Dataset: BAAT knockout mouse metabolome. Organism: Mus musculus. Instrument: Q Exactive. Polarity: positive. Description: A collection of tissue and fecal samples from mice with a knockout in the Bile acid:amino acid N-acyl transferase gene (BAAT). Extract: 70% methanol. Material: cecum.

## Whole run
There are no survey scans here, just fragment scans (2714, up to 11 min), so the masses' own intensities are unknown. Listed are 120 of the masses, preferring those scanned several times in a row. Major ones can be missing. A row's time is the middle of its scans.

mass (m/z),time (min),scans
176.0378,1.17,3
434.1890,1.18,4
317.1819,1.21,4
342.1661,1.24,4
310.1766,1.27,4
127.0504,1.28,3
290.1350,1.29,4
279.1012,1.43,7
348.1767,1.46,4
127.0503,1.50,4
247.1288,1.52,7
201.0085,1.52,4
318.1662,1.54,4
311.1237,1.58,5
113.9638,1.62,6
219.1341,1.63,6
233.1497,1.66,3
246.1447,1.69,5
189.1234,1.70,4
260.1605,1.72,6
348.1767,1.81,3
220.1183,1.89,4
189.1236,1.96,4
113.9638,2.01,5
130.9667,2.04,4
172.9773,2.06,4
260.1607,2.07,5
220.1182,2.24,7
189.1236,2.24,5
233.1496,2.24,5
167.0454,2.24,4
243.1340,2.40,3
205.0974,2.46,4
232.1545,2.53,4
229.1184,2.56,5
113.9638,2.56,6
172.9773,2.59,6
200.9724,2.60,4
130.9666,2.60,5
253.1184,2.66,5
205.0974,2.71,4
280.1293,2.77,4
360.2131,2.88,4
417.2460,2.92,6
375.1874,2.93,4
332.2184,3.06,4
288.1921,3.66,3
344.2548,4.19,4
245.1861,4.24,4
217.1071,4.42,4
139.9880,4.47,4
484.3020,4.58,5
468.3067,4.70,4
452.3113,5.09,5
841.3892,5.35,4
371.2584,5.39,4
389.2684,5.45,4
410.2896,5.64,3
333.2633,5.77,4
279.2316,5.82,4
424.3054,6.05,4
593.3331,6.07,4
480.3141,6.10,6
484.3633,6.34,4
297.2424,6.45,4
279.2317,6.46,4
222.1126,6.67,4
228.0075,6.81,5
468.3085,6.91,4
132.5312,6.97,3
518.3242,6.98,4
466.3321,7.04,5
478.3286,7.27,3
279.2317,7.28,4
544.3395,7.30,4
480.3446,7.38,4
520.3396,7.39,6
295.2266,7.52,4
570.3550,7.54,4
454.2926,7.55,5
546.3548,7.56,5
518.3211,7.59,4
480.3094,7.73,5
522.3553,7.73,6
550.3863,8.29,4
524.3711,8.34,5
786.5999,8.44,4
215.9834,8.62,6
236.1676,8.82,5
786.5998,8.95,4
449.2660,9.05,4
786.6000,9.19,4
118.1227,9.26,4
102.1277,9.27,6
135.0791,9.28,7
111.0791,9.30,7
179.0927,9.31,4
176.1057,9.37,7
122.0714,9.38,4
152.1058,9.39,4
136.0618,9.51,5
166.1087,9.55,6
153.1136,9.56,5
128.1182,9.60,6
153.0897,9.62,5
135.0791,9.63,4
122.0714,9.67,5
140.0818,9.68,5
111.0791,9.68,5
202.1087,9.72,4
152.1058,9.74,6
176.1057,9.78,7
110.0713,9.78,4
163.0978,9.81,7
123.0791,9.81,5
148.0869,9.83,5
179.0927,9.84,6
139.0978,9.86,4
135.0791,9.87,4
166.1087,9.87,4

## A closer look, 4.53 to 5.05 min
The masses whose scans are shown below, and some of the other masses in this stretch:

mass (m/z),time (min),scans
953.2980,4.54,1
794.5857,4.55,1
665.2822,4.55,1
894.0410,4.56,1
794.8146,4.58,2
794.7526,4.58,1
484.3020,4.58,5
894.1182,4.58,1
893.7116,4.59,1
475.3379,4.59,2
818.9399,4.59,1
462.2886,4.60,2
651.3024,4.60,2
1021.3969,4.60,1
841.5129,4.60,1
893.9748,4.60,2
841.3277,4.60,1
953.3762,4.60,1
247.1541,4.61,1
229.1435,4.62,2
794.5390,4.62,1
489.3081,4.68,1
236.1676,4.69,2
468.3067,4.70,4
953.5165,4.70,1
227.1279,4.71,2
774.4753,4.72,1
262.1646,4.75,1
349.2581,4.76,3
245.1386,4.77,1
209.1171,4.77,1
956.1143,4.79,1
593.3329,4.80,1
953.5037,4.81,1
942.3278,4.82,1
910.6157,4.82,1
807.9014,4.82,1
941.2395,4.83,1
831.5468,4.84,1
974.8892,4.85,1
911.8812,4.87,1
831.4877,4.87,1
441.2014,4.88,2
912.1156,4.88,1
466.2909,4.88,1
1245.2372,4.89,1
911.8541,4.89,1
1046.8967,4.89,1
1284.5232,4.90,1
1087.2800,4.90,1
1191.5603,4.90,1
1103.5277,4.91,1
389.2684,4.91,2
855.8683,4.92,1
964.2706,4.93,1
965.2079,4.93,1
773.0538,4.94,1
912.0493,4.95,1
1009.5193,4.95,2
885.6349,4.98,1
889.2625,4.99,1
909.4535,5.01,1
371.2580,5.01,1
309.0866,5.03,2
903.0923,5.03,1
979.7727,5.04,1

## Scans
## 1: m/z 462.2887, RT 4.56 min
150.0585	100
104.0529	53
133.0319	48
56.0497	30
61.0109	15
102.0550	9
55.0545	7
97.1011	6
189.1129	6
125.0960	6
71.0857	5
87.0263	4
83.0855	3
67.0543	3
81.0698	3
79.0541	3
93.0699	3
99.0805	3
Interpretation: Best ion formula, uncertain: C23H44NO6S+. (p = 0.72).
Peaks:
  189.1129 C9H17O4+
  150.0585 C5H12NO2S+
  133.0319 C5H9O2S+
  125.0960 C8H13O+
  104.0529 C4H10NS+
  102.0550 C4H8NO2+
  97.1011 C7H13+
  87.0263 C4H7S+
  71.0857 C5H11+
  61.0109 C2H5S+
  56.0497 C3H6N+
  55.0545 C4H7+

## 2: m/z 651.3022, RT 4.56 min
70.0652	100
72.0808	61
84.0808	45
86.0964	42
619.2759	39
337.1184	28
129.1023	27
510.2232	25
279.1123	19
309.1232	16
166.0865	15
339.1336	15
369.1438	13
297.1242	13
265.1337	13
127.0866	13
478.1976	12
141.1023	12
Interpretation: C34H43N4O9+; most likely C34H42N4O9 as [M+H]+. No structure assigned. (p = 0.88).
Peaks:
  619.2759 C33H39N4O8+ (loss of CH4O)
  510.2232 C27H32N3O7+
  478.1976 C26H28N3O6+
  369.1438 C20H21N2O5+
  339.1336 C19H19N2O4+
  337.1184 C19H17N2O4+
  309.1232 C18H17N2O3+
  297.1242 C17H17N2O3+
  279.1123 C17H15N2O2+
  265.1337 C17H17N2O+
  166.0865 C9H12NO2+
  141.1023 C7H13N2O+
  129.1023 C6H13N2O+
  127.0866 C6H11N2O+
  86.0964 C5H12N+
  84.0808 C5H10N+
  72.0808 C4H10N+
  70.0652 C4H8N+

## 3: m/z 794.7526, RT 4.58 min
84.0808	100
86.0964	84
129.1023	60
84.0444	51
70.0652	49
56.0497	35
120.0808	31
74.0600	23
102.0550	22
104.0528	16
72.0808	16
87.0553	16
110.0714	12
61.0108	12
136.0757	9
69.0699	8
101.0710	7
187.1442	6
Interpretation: By mass alone: 136.0757 C8H10NO+, 129.1023 C6H13N2O+, 120.0808 C8H10N+, 110.0714 C5H8N3+, 102.0550 C4H8NO2+, 101.0710 C4H9N2O+, 87.0553 C3H7N2O+, 86.0964 C5H12N+, 84.0808 C5H10N+, 84.0444 C4H6NO+, 74.0600 C3H8NO+, 72.0808 C4H10N+, 70.0652 C4H8N+, 69.0699 C5H9+, 56.0497 C3H6N+.

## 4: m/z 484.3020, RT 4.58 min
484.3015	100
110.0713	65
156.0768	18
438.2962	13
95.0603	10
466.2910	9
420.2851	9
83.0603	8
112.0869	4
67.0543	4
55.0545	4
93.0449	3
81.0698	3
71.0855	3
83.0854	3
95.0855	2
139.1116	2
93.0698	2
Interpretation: C24H42N3O7+; most likely C24H41N3O7 as [M+H]+. No structure assigned. A better scan would help confirm this. (p = 0.77).
Peaks:
  484.3015 C24H42N3O7+ (precursor)
  466.2910 C24H40N3O6+ (loss of H2O)
  438.2962 C23H40N3O5+ (loss of CH2O2)
  420.2851 C23H38N3O4+ (loss of CH2O2 + H2O)
  156.0768 C6H10N3O2+
  112.0869 C5H10N3+
  110.0713 C5H8N3+
  95.0603 C5H7N2+
  93.0449 C5H5N2+
  83.0854 C6H11+
  83.0603 C4H7N2+
  81.0698 C6H9+
  71.0855 C5H11+
  67.0543 C5H7+
  55.0545 C4H7+

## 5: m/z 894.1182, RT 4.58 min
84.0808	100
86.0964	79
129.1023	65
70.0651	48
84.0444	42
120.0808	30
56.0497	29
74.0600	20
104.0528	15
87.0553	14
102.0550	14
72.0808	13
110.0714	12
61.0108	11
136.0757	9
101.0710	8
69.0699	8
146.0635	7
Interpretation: By mass alone: 136.0757 C8H10NO+, 129.1023 C6H13N2O+, 120.0808 C8H10N+, 110.0714 C5H8N3+, 102.0550 C4H8NO2+, 101.0710 C4H9N2O+, 87.0553 C3H7N2O+, 86.0964 C5H12N+, 84.0808 C5H10N+, 84.0444 C4H6NO+, 74.0600 C3H8NO+, 72.0808 C4H10N+, 70.0651 C4H8N+, 69.0699 C5H9+, 56.0497 C3H6N+.

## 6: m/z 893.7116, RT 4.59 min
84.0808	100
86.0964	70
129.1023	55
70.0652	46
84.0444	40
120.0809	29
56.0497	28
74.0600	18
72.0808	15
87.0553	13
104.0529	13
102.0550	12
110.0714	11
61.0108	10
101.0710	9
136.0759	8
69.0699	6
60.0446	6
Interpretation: By mass alone: 136.0759 C8H10NO+, 129.1023 C6H13N2O+, 120.0809 C8H10N+, 110.0714 C5H8N3+, 102.0550 C4H8NO2+, 101.0710 C4H9N2O+, 87.0553 C3H7N2O+, 86.0964 C5H12N+, 84.0808 C5H10N+, 84.0444 C4H6NO+, 74.0600 C3H8NO+, 72.0808 C4H10N+, 70.0652 C4H8N+, 69.0699 C5H9+, 60.0446 C2H6NO+, 56.0497 C3H6N+.

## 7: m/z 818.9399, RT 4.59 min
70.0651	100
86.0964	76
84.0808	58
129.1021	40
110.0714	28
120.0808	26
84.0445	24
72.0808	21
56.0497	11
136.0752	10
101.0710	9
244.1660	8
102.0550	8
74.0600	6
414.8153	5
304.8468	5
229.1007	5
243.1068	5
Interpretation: By mass alone: 129.1021 C6H13N2O+, 120.0808 C8H10N+, 110.0714 C5H8N3+, 102.0550 C4H8NO2+, 101.0710 C4H9N2O+, 86.0964 C5H12N+, 84.0808 C5H10N+, 84.0445 C4H6NO+, 74.0600 C3H8NO+, 72.0808 C4H10N+, 70.0651 C4H8N+, 56.0497 C3H6N+.

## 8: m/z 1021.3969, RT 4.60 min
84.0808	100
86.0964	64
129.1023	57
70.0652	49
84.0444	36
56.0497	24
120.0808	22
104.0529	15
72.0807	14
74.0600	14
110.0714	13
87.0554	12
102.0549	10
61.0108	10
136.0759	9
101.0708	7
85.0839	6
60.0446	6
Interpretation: By mass alone: 136.0759 C8H10NO+, 129.1023 C6H13N2O+, 120.0808 C8H10N+, 110.0714 C5H8N3+, 102.0549 C4H8NO2+, 101.0708 C4H9N2O+, 87.0554 C3H7N2O+, 86.0964 C5H12N+, 84.0808 C5H10N+, 84.0444 C4H6NO+, 74.0600 C3H8NO+, 72.0807 C4H10N+, 70.0652 C4H8N+, 60.0446 C2H6NO+, 56.0497 C3H6N+.

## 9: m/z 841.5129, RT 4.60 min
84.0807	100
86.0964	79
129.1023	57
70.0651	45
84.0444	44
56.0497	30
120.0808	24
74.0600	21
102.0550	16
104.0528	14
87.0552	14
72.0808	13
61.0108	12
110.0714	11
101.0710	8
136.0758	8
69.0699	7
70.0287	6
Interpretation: By mass alone: 136.0758 C8H10NO+, 129.1023 C6H13N2O+, 120.0808 C8H10N+, 110.0714 C5H8N3+, 102.0550 C4H8NO2+, 101.0710 C4H9N2O+, 87.0552 C3H7N2O+, 86.0964 C5H12N+, 84.0807 C5H10N+, 84.0444 C4H6NO+, 74.0600 C3H8NO+, 72.0808 C4H10N+, 70.0651 C4H8N+, 70.0287 C3H4NO+, 69.0699 C5H9+, 56.0497 C3H6N+.

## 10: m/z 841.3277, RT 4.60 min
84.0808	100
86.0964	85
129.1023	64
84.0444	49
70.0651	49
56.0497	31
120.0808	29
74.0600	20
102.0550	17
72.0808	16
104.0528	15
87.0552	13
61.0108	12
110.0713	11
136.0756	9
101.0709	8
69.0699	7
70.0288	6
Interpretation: By mass alone: 136.0756 C8H10NO+, 129.1023 C6H13N2O+, 120.0808 C8H10N+, 110.0713 C5H8N3+, 102.0550 C4H8NO2+, 101.0709 C4H9N2O+, 87.0552 C3H7N2O+, 86.0964 C5H12N+, 84.0808 C5H10N+, 84.0444 C4H6NO+, 74.0600 C3H8NO+, 72.0808 C4H10N+, 70.0651 C4H8N+, 70.0288 C3H4NO+, 69.0699 C5H9+, 56.0497 C3H6N+.

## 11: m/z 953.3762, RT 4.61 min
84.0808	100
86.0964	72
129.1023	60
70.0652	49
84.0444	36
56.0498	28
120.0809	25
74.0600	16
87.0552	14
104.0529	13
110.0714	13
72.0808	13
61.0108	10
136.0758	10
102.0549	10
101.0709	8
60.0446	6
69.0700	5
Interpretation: By mass alone: 136.0758 C8H10NO+, 129.1023 C6H13N2O+, 120.0809 C8H10N+, 110.0714 C5H8N3+, 102.0549 C4H8NO2+, 101.0709 C4H9N2O+, 87.0552 C3H7N2O+, 86.0964 C5H12N+, 84.0808 C5H10N+, 84.0444 C4H6NO+, 74.0600 C3H8NO+, 72.0808 C4H10N+, 70.0652 C4H8N+, 69.0700 C5H9+, 60.0446 C2H6NO+, 56.0498 C3H6N+.

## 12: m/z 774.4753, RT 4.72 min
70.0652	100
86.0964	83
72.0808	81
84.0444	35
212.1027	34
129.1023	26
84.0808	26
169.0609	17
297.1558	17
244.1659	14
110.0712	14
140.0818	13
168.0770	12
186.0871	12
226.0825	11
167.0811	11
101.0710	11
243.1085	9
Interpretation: C39H64N7O9+; most likely C39H63N7O9 as [M+H]+. No structure assigned. (p = 0.77).
Possible structures for C39H63N7O9 [M+H]+ (probability):
  CCC(C)C(NC(=O)C1CCCN1CC(O)C(Cc1ccccc1)NC(=O)C(CC(N)=O)NC(=O)C(CC(C)C)NC(C)=O)C(=O)NC(C(=O)OC)C(C)C (38%)
  something else (62%)
Peaks:
  297.1558 C13H21N4O4+
  244.1659 C11H22N3O3+
  226.0825 C9H12N3O4+
  212.1027 C9H14N3O3+
  186.0871 C7H12N3O3+
  169.0609 C7H9N2O3+
  168.0770 C7H10N3O2+
  167.0811 C8H11N2O2+
  140.0818 C6H10N3O+
  129.1023 C6H13N2O+
  110.0712 C5H8N3+
  101.0710 C4H9N2O+
  86.0964 C5H12N+
  84.0808 C5H10N+
  84.0444 C4H6NO+
  72.0808 C4H10N+
  70.0652 C4H8N+

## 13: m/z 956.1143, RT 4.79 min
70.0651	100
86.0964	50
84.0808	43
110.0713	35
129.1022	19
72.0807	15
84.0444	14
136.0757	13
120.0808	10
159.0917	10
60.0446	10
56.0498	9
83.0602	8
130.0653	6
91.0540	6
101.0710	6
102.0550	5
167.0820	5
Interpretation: By mass alone: 159.0917 C10H11N2+, 136.0757 C8H10NO+, 130.0653 C9H8N+, 129.1022 C6H13N2O+, 120.0808 C8H10N+, 110.0713 C5H8N3+, 101.0710 C4H9N2O+, 91.0540 C7H7+, 86.0964 C5H12N+, 84.0808 C5H10N+, 84.0444 C4H6NO+, 83.0602 C4H7N2+, 72.0807 C4H10N+, 70.0651 C4H8N+, 60.0446 C2H6NO+, 56.0498 C3H6N+.

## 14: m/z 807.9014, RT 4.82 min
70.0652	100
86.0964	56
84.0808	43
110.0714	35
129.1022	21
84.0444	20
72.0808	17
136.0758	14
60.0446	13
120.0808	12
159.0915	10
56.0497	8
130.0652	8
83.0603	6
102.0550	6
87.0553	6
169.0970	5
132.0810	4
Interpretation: By mass alone: 159.0915 C10H11N2+, 136.0758 C8H10NO+, 130.0652 C9H8N+, 129.1022 C6H13N2O+, 120.0808 C8H10N+, 110.0714 C5H8N3+, 102.0550 C4H8NO2+, 87.0553 C3H7N2O+, 86.0964 C5H12N+, 84.0808 C5H10N+, 84.0444 C4H6NO+, 83.0603 C4H7N2+, 72.0808 C4H10N+, 70.0652 C4H8N+, 60.0446 C2H6NO+, 56.0497 C3H6N+.

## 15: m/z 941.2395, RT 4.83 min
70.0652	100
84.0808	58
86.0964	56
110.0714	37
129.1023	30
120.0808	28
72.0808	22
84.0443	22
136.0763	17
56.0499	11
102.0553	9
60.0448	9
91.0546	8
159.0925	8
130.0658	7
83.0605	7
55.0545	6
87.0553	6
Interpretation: By mass alone: 136.0763 C8H10NO+, 129.1023 C6H13N2O+, 120.0808 C8H10N+, 110.0714 C5H8N3+, 102.0553 C4H8NO2+, 91.0546 C7H7+, 87.0553 C3H7N2O+, 86.0964 C5H12N+, 84.0808 C5H10N+, 84.0443 C4H6NO+, 83.0605 C4H7N2+, 72.0808 C4H10N+, 70.0652 C4H8N+, 60.0448 C2H6NO+, 56.0499 C3H6N+, 55.0545 C4H7+.

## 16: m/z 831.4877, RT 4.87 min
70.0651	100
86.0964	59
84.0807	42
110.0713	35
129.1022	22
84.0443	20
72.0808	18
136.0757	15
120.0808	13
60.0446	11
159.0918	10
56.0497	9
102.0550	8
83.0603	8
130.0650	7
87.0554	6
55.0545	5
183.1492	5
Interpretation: By mass alone: 159.0918 C10H11N2+, 136.0757 C8H10NO+, 130.0650 C9H8N+, 129.1022 C6H13N2O+, 120.0808 C8H10N+, 110.0713 C5H8N3+, 102.0550 C4H8NO2+, 87.0554 C3H7N2O+, 86.0964 C5H12N+, 84.0807 C5H10N+, 84.0443 C4H6NO+, 83.0603 C4H7N2+, 72.0808 C4H10N+, 70.0651 C4H8N+, 60.0446 C2H6NO+, 56.0497 C3H6N+, 55.0545 C4H7+.

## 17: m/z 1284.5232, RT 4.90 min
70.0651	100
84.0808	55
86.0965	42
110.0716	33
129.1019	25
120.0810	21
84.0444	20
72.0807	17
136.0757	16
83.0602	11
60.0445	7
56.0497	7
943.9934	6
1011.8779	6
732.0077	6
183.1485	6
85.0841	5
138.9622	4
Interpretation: By mass alone: 136.0757 C8H10NO+, 120.0810 C8H10N+, 110.0716 C5H8N3+, 86.0965 C5H12N+, 84.0808 C5H10N+, 84.0444 C4H6NO+, 83.0602 C4H7N2+, 72.0807 C4H10N+, 70.0651 C4H8N+, 60.0445 C2H6NO+, 56.0497 C3H6N+.

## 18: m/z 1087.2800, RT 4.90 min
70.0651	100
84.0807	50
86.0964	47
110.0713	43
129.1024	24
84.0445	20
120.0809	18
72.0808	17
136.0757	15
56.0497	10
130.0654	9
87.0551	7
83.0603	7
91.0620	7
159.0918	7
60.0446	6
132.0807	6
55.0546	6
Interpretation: By mass alone: 159.0918 C10H11N2+, 136.0757 C8H10NO+, 132.0807 C9H10N+, 130.0654 C9H8N+, 129.1024 C6H13N2O+, 120.0809 C8H10N+, 110.0713 C5H8N3+, 87.0551 C3H7N2O+, 86.0964 C5H12N+, 84.0807 C5H10N+, 84.0445 C4H6NO+, 83.0603 C4H7N2+, 72.0808 C4H10N+, 70.0651 C4H8N+, 60.0446 C2H6NO+, 56.0497 C3H6N+, 55.0546 C4H7+.

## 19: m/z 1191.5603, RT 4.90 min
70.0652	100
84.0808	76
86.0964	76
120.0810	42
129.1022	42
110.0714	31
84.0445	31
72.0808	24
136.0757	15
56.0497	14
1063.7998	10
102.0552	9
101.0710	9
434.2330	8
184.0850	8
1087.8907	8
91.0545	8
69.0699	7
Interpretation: By mass alone: 136.0757 C8H10NO+, 129.1022 C6H13N2O+, 120.0810 C8H10N+, 110.0714 C5H8N3+, 102.0552 C4H8NO2+, 101.0710 C4H9N2O+, 91.0545 C7H7+, 86.0964 C5H12N+, 84.0808 C5H10N+, 84.0445 C4H6NO+, 72.0808 C4H10N+, 70.0652 C4H8N+, 69.0699 C5H9+, 56.0497 C3H6N+.

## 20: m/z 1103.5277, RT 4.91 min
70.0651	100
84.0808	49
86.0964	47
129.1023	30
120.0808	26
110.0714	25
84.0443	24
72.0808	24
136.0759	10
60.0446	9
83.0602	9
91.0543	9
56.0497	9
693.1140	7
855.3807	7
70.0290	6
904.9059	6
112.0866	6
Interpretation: By mass alone: 136.0759 C8H10NO+, 129.1023 C6H13N2O+, 120.0808 C8H10N+, 112.0866 C5H10N3+, 110.0714 C5H8N3+, 91.0543 C7H7+, 86.0964 C5H12N+, 84.0808 C5H10N+, 84.0443 C4H6NO+, 83.0602 C4H7N2+, 72.0808 C4H10N+, 70.0651 C4H8N+, 70.0290 C3H4NO+, 60.0446 C2H6NO+, 56.0497 C3H6N+.

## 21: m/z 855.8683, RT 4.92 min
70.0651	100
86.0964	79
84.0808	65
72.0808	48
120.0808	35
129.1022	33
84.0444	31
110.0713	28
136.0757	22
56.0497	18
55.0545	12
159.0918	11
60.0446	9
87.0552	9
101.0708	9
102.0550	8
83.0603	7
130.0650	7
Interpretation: By mass alone: 159.0918 C10H11N2+, 136.0757 C8H10NO+, 130.0650 C9H8N+, 129.1022 C6H13N2O+, 120.0808 C8H10N+, 110.0713 C5H8N3+, 102.0550 C4H8NO2+, 101.0708 C4H9N2O+, 87.0552 C3H7N2O+, 86.0964 C5H12N+, 84.0808 C5H10N+, 84.0444 C4H6NO+, 83.0603 C4H7N2+, 72.0808 C4H10N+, 70.0651 C4H8N+, 60.0446 C2H6NO+, 56.0497 C3H6N+, 55.0545 C4H7+.

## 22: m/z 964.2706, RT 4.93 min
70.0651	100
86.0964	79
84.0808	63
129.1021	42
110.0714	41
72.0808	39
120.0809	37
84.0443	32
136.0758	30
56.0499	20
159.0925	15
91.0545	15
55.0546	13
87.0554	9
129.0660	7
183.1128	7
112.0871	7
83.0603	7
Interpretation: By mass alone: 136.0758 C8H10NO+, 129.1021 C6H13N2O+, 129.0660 C5H9N2O2+, 120.0809 C8H10N+, 112.0871 C5H10N3+, 110.0714 C5H8N3+, 91.0545 C7H7+, 87.0554 C3H7N2O+, 86.0964 C5H12N+, 84.0808 C5H10N+, 84.0443 C4H6NO+, 83.0603 C4H7N2+, 72.0808 C4H10N+, 70.0651 C4H8N+, 56.0499 C3H6N+, 55.0546 C4H7+.

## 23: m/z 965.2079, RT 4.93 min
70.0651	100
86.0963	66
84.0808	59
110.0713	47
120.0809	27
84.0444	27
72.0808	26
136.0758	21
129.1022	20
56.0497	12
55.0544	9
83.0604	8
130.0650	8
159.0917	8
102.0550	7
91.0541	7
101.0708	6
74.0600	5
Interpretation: By mass alone: 159.0917 C10H11N2+, 136.0758 C8H10NO+, 130.0650 C9H8N+, 129.1022 C6H13N2O+, 120.0809 C8H10N+, 110.0713 C5H8N3+, 102.0550 C4H8NO2+, 101.0708 C4H9N2O+, 91.0541 C7H7+, 86.0963 C5H12N+, 84.0808 C5H10N+, 84.0444 C4H6NO+, 83.0604 C4H7N2+, 74.0600 C3H8NO+, 72.0808 C4H10N+, 70.0651 C4H8N+, 56.0497 C3H6N+, 55.0544 C4H7+.

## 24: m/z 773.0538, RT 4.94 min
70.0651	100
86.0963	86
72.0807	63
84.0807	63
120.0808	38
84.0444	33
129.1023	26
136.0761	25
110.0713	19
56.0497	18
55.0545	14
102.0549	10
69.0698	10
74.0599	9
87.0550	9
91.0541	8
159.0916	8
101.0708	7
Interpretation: By mass alone: 159.0916 C10H11N2+, 136.0761 C8H10NO+, 129.1023 C6H13N2O+, 120.0808 C8H10N+, 110.0713 C5H8N3+, 102.0549 C4H8NO2+, 101.0708 C4H9N2O+, 91.0541 C7H7+, 87.0550 C3H7N2O+, 86.0963 C5H12N+, 84.0807 C5H10N+, 84.0444 C4H6NO+, 74.0599 C3H8NO+, 72.0807 C4H10N+, 70.0651 C4H8N+, 69.0698 C5H9+, 56.0497 C3H6N+, 55.0545 C4H7+.

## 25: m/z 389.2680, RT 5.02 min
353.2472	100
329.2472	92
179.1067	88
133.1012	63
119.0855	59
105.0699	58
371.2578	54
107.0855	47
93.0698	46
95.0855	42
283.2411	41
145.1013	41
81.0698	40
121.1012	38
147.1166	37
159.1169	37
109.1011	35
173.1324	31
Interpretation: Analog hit: 9-acetyl-17-hydroxy-10,14-dimethyl-20-oxahexacyclo[11.9.0.0<2,10>.0<4,9>.0<14, 19>.0<19,21>]docosane | CC(=O)C12CCCCC1CC1C3CC4OC45CC(O)CCC5(C)C3CCC12C | [M+H]+ | delta +1.9793 | +O -CH2. So [M+H]+ of C24H36O4. Treat the relationship as a lead only.
Peaks:
  371.2578 C24H35O3+ (loss of H2O)
  353.2472 C24H33O2+ (loss of 2 H2O)
  179.1067 C11H15O2+
  173.1324 C13H17+
  159.1169 C12H15+
  147.1166 C11H15+
  145.1013 C11H13+
  133.1012 C10H13+
  121.1012 C9H13+
  119.0855 C9H11+
  109.1011 C8H13+
  107.0855 C8H11+
  105.0699 C8H9+
  95.0855 C7H11+
  93.0698 C7H9+
  81.0698 C6H9+

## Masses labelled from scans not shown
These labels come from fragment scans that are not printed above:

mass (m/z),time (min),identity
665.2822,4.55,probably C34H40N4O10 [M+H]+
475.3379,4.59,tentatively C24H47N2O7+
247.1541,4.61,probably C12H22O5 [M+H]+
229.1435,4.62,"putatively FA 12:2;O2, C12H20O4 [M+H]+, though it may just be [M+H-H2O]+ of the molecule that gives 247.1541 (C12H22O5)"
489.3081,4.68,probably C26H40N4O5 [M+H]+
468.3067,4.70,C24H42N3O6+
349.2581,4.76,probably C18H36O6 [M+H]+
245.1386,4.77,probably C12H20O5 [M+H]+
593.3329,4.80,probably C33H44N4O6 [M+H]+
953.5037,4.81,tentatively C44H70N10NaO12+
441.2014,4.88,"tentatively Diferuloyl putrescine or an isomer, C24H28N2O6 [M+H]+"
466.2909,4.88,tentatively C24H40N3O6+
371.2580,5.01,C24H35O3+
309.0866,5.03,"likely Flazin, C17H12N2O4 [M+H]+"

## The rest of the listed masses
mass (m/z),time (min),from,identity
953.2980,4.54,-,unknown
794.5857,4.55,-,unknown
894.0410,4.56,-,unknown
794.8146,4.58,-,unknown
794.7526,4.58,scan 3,unknown
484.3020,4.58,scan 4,probably C24H41N3O7 [M+H]+
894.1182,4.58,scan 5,unknown
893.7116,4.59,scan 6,unknown
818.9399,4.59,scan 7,unknown
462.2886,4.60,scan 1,tentatively C23H44NO6S+
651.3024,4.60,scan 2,probably C34H42N4O9 [M+H]+
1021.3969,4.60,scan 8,unknown
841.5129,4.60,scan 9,unknown
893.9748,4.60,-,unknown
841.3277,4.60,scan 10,unknown
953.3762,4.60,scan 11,unknown
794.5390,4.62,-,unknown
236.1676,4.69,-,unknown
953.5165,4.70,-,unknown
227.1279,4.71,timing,probably [M+H-H2O]+ of the molecule that gives 245.1386 (C12H20O5)
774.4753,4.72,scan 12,probably C39H63N7O9 [M+H]+
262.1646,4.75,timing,probably [M+NH4]+ of the molecule that gives 245.1386 (C12H20O5)
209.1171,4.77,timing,probably [M+H-2H2O]+ of the molecule that gives 245.1386 (C12H20O5)
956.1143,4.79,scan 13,unknown
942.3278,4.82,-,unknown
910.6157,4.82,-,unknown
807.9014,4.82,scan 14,unknown
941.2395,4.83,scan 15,unknown
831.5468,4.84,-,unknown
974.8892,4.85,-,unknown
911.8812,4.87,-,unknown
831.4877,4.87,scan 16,unknown
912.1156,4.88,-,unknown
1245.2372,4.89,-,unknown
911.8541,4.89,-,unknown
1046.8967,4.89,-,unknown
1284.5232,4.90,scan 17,unknown
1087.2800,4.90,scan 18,unknown
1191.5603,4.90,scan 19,unknown
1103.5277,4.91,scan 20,unknown
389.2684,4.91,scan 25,probably C24H36O4 [M+H]+
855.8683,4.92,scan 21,unknown
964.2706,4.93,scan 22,unknown
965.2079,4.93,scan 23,unknown
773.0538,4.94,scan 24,unknown
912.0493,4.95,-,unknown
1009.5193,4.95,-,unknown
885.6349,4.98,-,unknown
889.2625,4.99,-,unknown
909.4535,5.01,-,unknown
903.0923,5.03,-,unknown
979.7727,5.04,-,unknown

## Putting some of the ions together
- At 4.77 min, 4 masses probably come from one molecule, C12H20O5: 245.1386 [M+H]+, 262.1646 [M+NH4]+, 227.1279 [M+H-H2O]+ and 209.1171 [M+H-2H2O]+.